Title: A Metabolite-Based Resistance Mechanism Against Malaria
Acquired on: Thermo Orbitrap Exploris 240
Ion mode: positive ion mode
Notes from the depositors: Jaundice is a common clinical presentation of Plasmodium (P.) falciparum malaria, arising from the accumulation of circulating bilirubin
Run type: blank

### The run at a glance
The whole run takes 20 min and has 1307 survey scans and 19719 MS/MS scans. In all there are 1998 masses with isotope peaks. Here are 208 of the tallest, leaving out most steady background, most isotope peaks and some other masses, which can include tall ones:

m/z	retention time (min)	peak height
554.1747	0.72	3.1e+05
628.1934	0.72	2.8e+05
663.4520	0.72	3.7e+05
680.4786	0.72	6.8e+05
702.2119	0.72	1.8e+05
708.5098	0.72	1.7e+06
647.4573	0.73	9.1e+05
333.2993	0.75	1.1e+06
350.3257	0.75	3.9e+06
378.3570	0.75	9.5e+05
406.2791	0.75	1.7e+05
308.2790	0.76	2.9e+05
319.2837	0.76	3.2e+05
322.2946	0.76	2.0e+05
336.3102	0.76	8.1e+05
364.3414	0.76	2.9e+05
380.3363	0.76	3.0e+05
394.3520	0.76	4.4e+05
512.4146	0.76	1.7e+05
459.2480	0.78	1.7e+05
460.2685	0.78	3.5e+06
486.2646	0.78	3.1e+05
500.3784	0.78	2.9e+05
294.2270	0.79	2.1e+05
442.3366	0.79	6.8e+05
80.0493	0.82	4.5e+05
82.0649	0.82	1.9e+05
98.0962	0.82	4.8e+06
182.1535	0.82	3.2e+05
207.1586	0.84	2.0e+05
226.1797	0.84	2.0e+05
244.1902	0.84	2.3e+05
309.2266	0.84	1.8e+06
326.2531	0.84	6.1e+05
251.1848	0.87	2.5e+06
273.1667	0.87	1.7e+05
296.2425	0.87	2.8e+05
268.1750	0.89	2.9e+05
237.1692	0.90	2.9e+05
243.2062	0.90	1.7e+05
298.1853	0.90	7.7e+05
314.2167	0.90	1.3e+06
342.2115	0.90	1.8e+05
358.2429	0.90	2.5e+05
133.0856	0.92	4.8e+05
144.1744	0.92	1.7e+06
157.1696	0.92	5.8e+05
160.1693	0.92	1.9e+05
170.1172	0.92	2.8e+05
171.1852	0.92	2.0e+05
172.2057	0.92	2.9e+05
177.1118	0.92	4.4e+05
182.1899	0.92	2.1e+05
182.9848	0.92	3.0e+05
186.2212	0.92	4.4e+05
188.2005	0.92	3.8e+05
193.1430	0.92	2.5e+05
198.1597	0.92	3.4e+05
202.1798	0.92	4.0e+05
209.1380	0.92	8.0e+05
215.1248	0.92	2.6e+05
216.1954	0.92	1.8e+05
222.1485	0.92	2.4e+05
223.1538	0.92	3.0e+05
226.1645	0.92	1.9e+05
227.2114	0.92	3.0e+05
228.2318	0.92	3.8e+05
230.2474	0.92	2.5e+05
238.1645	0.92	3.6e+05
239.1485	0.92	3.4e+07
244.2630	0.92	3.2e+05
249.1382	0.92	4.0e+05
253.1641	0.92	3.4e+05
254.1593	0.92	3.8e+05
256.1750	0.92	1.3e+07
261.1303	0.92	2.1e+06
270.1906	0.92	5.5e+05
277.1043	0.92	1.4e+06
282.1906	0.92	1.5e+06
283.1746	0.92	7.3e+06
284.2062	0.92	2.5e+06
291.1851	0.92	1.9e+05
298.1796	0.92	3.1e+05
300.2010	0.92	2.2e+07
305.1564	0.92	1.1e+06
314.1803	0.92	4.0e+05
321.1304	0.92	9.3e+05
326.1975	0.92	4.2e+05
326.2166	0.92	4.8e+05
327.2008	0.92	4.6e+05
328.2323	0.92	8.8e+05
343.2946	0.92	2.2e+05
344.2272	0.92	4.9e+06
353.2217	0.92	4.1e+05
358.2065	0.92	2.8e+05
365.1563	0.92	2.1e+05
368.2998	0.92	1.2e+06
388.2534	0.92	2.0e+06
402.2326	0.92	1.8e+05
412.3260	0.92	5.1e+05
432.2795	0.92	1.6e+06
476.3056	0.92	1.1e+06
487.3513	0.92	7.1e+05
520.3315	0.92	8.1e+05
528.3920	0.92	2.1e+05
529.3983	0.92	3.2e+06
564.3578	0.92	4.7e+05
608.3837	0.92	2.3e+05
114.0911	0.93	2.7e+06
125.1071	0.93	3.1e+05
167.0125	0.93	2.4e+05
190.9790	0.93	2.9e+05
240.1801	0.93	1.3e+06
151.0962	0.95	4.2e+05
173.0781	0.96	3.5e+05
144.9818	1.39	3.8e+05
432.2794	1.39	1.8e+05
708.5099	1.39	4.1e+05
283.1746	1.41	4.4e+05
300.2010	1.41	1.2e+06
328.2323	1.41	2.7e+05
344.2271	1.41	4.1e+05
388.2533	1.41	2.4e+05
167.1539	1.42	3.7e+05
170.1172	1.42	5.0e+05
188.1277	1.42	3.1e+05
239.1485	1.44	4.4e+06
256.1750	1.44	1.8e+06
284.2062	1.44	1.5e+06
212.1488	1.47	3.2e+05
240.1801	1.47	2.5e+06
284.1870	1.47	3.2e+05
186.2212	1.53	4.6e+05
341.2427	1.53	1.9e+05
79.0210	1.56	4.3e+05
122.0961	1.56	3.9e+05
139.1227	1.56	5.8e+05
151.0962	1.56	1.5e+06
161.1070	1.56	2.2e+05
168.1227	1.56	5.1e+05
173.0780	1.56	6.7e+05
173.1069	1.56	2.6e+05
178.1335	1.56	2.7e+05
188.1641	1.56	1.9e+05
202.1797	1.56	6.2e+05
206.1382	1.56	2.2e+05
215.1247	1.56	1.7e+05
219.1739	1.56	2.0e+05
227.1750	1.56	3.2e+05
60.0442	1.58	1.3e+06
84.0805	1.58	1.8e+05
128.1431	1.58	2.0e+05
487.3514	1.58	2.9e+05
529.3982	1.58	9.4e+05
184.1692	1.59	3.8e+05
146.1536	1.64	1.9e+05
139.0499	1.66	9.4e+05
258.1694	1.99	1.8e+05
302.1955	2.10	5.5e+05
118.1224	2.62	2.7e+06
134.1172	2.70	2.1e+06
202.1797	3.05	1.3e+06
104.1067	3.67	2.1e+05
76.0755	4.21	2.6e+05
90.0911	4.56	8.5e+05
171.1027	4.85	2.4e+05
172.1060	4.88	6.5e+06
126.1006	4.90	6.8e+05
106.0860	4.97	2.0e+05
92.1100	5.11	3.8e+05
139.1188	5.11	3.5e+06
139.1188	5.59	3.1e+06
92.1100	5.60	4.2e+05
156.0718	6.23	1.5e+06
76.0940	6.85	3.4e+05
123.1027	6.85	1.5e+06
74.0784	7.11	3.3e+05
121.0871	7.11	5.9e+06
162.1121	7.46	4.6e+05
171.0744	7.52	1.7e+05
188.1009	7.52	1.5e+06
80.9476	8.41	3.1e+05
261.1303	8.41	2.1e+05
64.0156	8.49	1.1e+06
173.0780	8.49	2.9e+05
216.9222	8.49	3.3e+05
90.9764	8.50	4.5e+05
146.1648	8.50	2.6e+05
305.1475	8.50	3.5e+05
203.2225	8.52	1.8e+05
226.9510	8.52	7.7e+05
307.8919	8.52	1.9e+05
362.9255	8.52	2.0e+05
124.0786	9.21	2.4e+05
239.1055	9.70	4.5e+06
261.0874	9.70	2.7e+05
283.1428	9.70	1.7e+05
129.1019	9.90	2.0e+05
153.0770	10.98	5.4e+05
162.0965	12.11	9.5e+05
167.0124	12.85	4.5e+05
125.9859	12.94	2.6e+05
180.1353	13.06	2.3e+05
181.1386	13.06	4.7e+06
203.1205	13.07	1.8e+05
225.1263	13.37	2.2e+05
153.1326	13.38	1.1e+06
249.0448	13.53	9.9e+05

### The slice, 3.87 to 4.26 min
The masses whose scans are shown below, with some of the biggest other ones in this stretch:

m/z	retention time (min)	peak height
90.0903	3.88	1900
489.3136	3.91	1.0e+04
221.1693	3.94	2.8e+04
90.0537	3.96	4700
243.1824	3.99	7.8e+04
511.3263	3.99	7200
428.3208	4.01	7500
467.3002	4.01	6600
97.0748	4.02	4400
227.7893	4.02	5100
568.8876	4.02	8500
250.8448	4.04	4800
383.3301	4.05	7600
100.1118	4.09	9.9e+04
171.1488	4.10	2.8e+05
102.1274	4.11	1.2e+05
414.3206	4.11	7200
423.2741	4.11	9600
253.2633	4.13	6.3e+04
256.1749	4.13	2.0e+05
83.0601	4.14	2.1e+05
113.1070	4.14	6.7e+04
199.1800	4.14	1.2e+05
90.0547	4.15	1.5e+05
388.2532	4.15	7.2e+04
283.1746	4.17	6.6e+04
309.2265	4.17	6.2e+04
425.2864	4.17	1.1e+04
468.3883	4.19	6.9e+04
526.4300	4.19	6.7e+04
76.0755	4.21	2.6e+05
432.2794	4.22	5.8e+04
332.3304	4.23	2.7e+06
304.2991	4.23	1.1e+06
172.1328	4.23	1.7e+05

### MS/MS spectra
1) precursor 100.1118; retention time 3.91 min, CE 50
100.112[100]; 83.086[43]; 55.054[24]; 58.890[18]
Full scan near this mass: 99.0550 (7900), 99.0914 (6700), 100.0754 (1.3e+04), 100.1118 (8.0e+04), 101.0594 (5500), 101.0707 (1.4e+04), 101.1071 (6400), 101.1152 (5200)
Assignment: The ion is C6H14N+.
Peak formulas, by exact mass:
- 100.112 C6H14N+ precursor
- 83.086 C6H11+ (NH3 lost)
- 55.054 C4H7+ (C2H7N lost)

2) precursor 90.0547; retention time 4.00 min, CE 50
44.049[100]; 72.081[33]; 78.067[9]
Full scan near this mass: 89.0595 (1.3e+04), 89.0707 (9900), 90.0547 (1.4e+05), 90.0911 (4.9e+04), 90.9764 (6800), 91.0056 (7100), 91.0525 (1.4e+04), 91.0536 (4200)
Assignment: The ion is C3H8NO2+.
Structure candidates for C3H7NO2 [M+H]+, most likely first:
- Alanine, CC(N)C(=O)O 0.09
- beta-Alanine, NCCC(=O)O 0.04
- Sarcosine, CNCC(=O)O 0.04
- other 0.83
Peak formulas, by exact mass:
- 44.049 C2H6N+ (CH2O2 lost)

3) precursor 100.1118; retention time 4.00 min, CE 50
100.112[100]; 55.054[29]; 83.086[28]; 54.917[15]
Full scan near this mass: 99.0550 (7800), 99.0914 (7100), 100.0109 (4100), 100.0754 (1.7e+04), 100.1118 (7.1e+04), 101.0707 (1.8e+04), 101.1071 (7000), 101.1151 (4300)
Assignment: The ion is C6H14N+.
Peak formulas, by exact mass:
- 100.112 C6H14N+ precursor
- 83.086 C6H11+ (NH3 lost)
- 55.054 C4H7+ (C2H7N lost)

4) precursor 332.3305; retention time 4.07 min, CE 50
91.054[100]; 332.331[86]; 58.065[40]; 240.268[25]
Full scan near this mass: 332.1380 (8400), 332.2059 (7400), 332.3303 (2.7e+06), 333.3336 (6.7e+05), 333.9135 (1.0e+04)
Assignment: Benzyl-dimethyl-tetradecylammonium, CCCCCCCCCCCCCC[N+](C)(C)Cc1ccccc1 or a close isomer (C23H42N, [M]+).
Peak formulas, by exact mass:
- 332.331 C23H42N+ precursor
- 240.268 C16H34N+ (C7H8 lost)
- 91.054 C7H7+
- 58.065 C3H8N+

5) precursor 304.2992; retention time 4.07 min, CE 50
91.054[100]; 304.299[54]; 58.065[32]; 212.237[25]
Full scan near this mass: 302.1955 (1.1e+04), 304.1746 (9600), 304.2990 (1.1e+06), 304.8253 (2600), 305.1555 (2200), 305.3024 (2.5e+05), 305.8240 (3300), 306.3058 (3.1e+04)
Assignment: Benzododecinium, CCCCCCCCCCCC[N+](C)(C)Cc1ccccc1 or a close isomer (C21H38N, [M]+). Class: Benzene and substituted derivatives.
Peak formulas, by exact mass:
- 304.299 C21H38N+ precursor
- 212.237 C14H30N+ (C7H8 lost)
- 91.054 C7H7+
- 58.065 C3H8N+

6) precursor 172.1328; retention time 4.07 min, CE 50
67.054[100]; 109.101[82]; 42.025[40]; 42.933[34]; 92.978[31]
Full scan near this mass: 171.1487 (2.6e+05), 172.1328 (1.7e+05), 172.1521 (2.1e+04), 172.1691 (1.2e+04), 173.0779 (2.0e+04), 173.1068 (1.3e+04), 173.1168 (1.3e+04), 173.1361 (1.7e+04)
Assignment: The ion is C9H18NO2+.
Peak formulas, by exact mass:
- 109.101 C8H13+ (CH5NO2 lost)
- 67.054 C5H7+ (C4H11NO2 lost)

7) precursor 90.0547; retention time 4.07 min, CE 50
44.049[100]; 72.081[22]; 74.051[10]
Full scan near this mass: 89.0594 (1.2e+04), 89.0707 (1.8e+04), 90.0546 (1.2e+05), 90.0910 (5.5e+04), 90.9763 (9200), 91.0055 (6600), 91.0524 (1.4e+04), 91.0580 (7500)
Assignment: The ion is C3H8NO2+.
Structure candidates for C3H7NO2 [M+H]+, most likely first:
- Alanine, CC(N)C(=O)O 0.09
- Sarcosine, CNCC(=O)O 0.03
- beta-Alanine, NCCC(=O)O 0.03
- other 0.85
Peak formulas, by exact mass:
- 44.049 C2H6N+ (CH2O2 lost)

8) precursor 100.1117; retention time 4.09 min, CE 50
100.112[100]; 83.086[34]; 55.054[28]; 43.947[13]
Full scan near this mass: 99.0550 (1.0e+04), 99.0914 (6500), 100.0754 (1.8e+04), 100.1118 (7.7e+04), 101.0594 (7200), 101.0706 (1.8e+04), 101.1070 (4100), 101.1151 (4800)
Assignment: The ion is C6H14N+.
Peak formulas, by exact mass:
- 100.112 C6H14N+ precursor
- 83.086 C6H11+ (NH3 lost)
- 55.054 C4H7+ (C2H7N lost)

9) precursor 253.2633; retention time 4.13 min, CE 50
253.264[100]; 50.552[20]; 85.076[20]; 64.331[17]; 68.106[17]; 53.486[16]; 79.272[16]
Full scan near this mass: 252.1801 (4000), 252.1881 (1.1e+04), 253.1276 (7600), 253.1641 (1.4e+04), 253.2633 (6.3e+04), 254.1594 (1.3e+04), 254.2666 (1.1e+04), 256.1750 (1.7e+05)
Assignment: Tentative composition C16H33N2+. A better scan would help confirm this.

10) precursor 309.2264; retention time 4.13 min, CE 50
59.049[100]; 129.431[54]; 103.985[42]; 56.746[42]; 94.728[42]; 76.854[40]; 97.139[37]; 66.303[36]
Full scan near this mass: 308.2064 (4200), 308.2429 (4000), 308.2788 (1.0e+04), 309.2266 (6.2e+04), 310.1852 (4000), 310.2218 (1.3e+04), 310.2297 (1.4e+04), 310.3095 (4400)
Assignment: The ion is C15H33O6+. A better scan would help confirm this. Some main peaks are unassigned, so the spectrum may be mixed.

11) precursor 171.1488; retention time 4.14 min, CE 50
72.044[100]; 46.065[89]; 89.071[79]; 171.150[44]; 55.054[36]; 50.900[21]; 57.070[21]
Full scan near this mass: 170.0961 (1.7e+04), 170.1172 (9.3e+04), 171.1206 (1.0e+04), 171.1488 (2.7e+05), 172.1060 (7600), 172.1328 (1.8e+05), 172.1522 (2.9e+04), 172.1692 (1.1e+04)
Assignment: 3-Cyclohexyl-1,1-dimethylurea, CN(C)C(=O)NC1CCCCC1; C9H18N2O, [M+H]+. No standard was run.
Structure candidates for C9H18N2O [M+H]+, most likely first:
- 3-Cyclohexyl-1,1-dimethylurea, CN(C)C(=O)NC1CCCCC1 0.90
- other 0.10
Peak formulas, by exact mass:
- 171.150 C9H19N2O+ precursor
- 89.071 C3H9N2O+ (C6H10 lost)
- 72.044 C3H6NO+ (C6H13N lost)
- 57.070 C4H9+ (C5H10N2O lost)
- 55.054 C4H7+ (C5H12N2O lost)
- 46.065 C2H8N+ (C7H11NO lost)

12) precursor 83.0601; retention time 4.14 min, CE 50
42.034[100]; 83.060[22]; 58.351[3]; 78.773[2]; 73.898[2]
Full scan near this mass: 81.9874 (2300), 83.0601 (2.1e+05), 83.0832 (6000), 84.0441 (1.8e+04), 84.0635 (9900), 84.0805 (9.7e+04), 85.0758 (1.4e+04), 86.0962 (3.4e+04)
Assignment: The ion is C4H7N2+. A better scan would help confirm this.
Peak formulas, by exact mass:
- 83.060 C4H7N2+ precursor
- 42.034 C2H4N+ (C2H3N lost)

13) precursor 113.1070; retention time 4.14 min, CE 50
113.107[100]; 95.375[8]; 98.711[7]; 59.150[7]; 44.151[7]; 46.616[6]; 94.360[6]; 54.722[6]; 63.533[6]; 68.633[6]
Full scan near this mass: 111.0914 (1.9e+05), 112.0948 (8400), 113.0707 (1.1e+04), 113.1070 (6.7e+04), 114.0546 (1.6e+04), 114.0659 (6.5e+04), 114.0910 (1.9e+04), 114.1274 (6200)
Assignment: The ion is C6H13N2+. A better scan would help confirm this.

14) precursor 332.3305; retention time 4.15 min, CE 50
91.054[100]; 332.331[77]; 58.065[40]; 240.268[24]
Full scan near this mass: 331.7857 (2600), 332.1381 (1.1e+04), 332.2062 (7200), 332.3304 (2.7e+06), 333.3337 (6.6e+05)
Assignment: Benzyl-dimethyl-tetradecylammonium, CCCCCCCCCCCCCC[N+](C)(C)Cc1ccccc1 or a close isomer (C23H42N, [M]+). Class: Benzene and substituted derivatives.
Peak formulas, by exact mass:
- 332.331 C23H42N+ precursor
- 240.268 C16H34N+ (C7H8 lost)
- 91.054 C7H7+
- 58.065 C3H8N+

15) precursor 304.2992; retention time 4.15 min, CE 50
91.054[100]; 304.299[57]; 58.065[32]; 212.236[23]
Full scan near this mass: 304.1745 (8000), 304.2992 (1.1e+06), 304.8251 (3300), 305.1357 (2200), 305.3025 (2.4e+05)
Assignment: Benzododecinium, CCCCCCCCCCCC[N+](C)(C)Cc1ccccc1 or a close isomer (C21H38N, [M]+). Class: Benzene and substituted derivatives.
Peak formulas, by exact mass:
- 304.299 C21H38N+ precursor
- 212.236 C14H30N+ (C7H8 lost)
- 91.054 C7H7+
- 58.065 C3H8N+

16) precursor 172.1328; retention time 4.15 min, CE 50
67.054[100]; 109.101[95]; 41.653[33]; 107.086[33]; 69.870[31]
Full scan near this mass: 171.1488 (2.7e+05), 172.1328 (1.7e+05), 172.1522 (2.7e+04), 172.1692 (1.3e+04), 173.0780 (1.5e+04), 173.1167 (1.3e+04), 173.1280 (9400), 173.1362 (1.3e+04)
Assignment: The ion is C9H18NO2+.
Peak formulas, by exact mass:
- 109.101 C8H13+ (CH5NO2 lost)
- 107.086 C8H11+
- 67.054 C5H7+ (C4H11NO2 lost)

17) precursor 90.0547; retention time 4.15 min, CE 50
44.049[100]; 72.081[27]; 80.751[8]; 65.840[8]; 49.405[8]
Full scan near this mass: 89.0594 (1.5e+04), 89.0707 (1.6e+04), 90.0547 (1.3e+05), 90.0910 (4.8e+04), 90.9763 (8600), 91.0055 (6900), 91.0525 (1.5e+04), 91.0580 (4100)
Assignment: Tentatively Alanine, CC(N)C(=O)O (C3H7NO2, [M+H]+).
Structure candidates for C3H7NO2 [M+H]+, most likely first:
- Alanine, CC(N)C(=O)O 0.51
- Sarcosine, CNCC(=O)O 0.13
- other 0.36
Peak formulas, by exact mass:
- 44.049 C2H6N+ (CH2O2 lost)

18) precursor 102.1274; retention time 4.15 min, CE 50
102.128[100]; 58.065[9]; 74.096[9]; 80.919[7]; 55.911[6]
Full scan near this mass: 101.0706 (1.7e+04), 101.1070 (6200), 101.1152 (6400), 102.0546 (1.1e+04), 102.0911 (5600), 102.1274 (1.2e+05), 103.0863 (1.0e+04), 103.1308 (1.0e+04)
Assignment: Likely formula C6H15N ([M+H]+, ion C6H16N+).
Structure candidates for C6H15N [M+H]+, most likely first:
- Triethylamine, CCN(CC)CC 0.30
- hexylamine, CCCCCCN 0.13
- methanidyl(pentan-2-yl)azanium, [CH2-][NH2+]C(C)CCC 0.05
- other 0.52
Peak formulas, by exact mass:
- 102.128 C6H16N+ precursor
- 74.096 C4H12N+ (C2H4 lost)
- 58.065 C3H8N+ (C3H8 lost)

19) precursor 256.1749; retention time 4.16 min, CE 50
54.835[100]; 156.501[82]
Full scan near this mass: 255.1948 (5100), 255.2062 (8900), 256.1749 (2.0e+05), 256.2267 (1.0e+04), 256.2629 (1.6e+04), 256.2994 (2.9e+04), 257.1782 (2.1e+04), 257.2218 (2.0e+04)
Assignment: The ion is C10H26NO6+. Another ion of the same compound would help confirm this. Some main peaks are unassigned, so the spectrum may be mixed.

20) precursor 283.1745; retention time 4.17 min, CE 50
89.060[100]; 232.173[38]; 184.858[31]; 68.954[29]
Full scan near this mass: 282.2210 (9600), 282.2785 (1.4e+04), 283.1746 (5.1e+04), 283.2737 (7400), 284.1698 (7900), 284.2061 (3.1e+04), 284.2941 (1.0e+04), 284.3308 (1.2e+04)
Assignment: Tentative composition C12H27O7+.
Structure candidates for C12H26O7 [M+H]+, most likely first:
- Hexaethylene glycol, OCCOCCOCCOCCOCCOCCO 0.32
- other 0.68
Peak formulas, by exact mass:
- 89.060 C4H9O2+ (C8H18O5 lost)

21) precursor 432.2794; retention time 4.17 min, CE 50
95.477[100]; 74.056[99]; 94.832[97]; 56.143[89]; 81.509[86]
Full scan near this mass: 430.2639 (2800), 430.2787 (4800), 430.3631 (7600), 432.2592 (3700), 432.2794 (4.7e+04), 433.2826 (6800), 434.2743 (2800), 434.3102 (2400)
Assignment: Tentative composition C18H42NO10+. A better scan would help confirm this. Some main peaks are unassigned, so the spectrum may be mixed.

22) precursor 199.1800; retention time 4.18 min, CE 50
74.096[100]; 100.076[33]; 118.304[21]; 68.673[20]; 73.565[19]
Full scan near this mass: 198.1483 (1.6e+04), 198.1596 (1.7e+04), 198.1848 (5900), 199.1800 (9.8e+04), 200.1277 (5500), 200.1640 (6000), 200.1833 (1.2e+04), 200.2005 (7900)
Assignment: Likely formula C11H22N2O ([M+H]+, ion C11H23N2O+).
Structure candidates for C11H22N2O [M+H]+, most likely first:
- 3-cyclohexyl-1,1-diethylurea, CCN(CC)C(=O)NC1CCCCC1 0.22
- other 0.78
Peak formulas, by exact mass:
- 100.076 C5H10NO+ (C6H13N lost)
- 74.096 C4H12N+ (C7H11NO lost)

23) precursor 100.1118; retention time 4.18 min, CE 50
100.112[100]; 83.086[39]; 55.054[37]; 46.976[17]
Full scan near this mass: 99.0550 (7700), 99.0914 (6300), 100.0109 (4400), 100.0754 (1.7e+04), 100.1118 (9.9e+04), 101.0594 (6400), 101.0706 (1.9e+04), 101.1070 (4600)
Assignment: The ion is C6H14N+.
Peak formulas, by exact mass:
- 100.112 C6H14N+ precursor
- 83.086 C6H11+ (NH3 lost)
- 55.054 C4H7+ (C2H7N lost)

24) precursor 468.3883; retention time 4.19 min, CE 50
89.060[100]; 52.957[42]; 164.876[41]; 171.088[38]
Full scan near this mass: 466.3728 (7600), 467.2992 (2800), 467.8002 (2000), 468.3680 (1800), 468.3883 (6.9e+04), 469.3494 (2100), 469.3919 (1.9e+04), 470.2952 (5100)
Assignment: The ion is C24H54NO7+. A better scan would help confirm this.

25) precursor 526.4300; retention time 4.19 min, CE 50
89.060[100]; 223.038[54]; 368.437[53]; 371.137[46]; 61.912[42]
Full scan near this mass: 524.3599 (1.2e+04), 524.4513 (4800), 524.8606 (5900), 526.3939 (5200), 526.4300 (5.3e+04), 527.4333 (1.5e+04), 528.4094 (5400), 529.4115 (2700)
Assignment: Tentative composition C27H60NO8+. A better scan would help confirm this.

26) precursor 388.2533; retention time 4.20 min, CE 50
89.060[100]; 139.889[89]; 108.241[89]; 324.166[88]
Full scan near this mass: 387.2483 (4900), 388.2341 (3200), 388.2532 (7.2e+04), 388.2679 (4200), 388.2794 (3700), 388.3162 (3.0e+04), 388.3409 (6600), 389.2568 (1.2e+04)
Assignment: Tentatively Octaethylene glycol, OCCOCCOCCOCCOCCOCCOCCOCCO (C16H34O9, [M+NH4]+). Some main peaks are unassigned, so the spectrum may be mixed.

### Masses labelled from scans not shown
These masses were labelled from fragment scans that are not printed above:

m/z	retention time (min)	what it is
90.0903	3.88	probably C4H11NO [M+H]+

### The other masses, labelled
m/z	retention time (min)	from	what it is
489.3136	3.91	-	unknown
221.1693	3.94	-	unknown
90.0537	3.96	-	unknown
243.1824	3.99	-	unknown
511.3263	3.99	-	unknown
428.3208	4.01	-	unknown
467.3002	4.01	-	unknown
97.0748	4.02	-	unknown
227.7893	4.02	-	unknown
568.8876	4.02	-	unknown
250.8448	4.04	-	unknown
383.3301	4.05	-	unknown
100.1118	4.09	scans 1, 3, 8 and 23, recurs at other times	C6H14N+ (perhaps background, or a peak's tail)
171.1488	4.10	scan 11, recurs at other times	3-Cyclohexyl-1,1-dimethylurea, C9H18N2O [M+H]+ (perhaps background, or a peak's tail)
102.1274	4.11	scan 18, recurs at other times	probably C6H15N [M+H]+ (perhaps background, or a peak's tail)
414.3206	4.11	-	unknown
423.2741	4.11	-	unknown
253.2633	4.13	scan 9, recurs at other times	tentatively C16H33N2+ (perhaps background, or a peak's tail)
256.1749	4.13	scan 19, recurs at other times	probably C10H26NO6+ (the spectrum may be mixed) (perhaps background, or a peak's tail)
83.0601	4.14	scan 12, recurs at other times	probably C4H7N2+ (perhaps background, or a peak's tail)
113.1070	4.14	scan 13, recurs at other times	probably C6H13N2+ (perhaps background, or a peak's tail)
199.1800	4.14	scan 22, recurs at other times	probably C11H22N2O [M+H]+ (perhaps background, or a peak's tail)
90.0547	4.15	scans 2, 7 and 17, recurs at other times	tentatively Alanine, C3H7NO2 [M+H]+ (perhaps background, or a peak's tail)
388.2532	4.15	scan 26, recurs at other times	tentatively Octaethylene glycol, C16H34O9 [M+NH4]+ (the spectrum may be mixed), usually a lab contaminant (perhaps background, or a peak's tail)
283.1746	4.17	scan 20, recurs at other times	tentatively C12H27O7+ (perhaps background, or a peak's tail)
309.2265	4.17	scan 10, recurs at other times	probably C15H33O6+ (the spectrum may be mixed) (perhaps background, or a peak's tail)
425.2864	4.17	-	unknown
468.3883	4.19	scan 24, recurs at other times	probably C24H54NO7+ (perhaps background, or a peak's tail)
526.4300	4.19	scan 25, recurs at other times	tentatively C27H60NO8+ (perhaps background, or a peak's tail)
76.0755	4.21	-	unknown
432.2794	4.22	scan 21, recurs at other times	tentatively C18H42NO10+ (the spectrum may be mixed) (perhaps background, or a peak's tail)
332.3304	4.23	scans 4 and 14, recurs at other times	Benzyl-dimethyl-tetradecylammonium or an isomer, C23H42N [M]+, usually a lab contaminant (perhaps background, or a peak's tail)
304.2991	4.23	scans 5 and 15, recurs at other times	Benzododecinium or an isomer, C21H38N [M]+, usually a lab contaminant (perhaps background, or a peak's tail)
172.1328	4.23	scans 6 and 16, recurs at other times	C9H18NO2+ (perhaps background, or a peak's tail)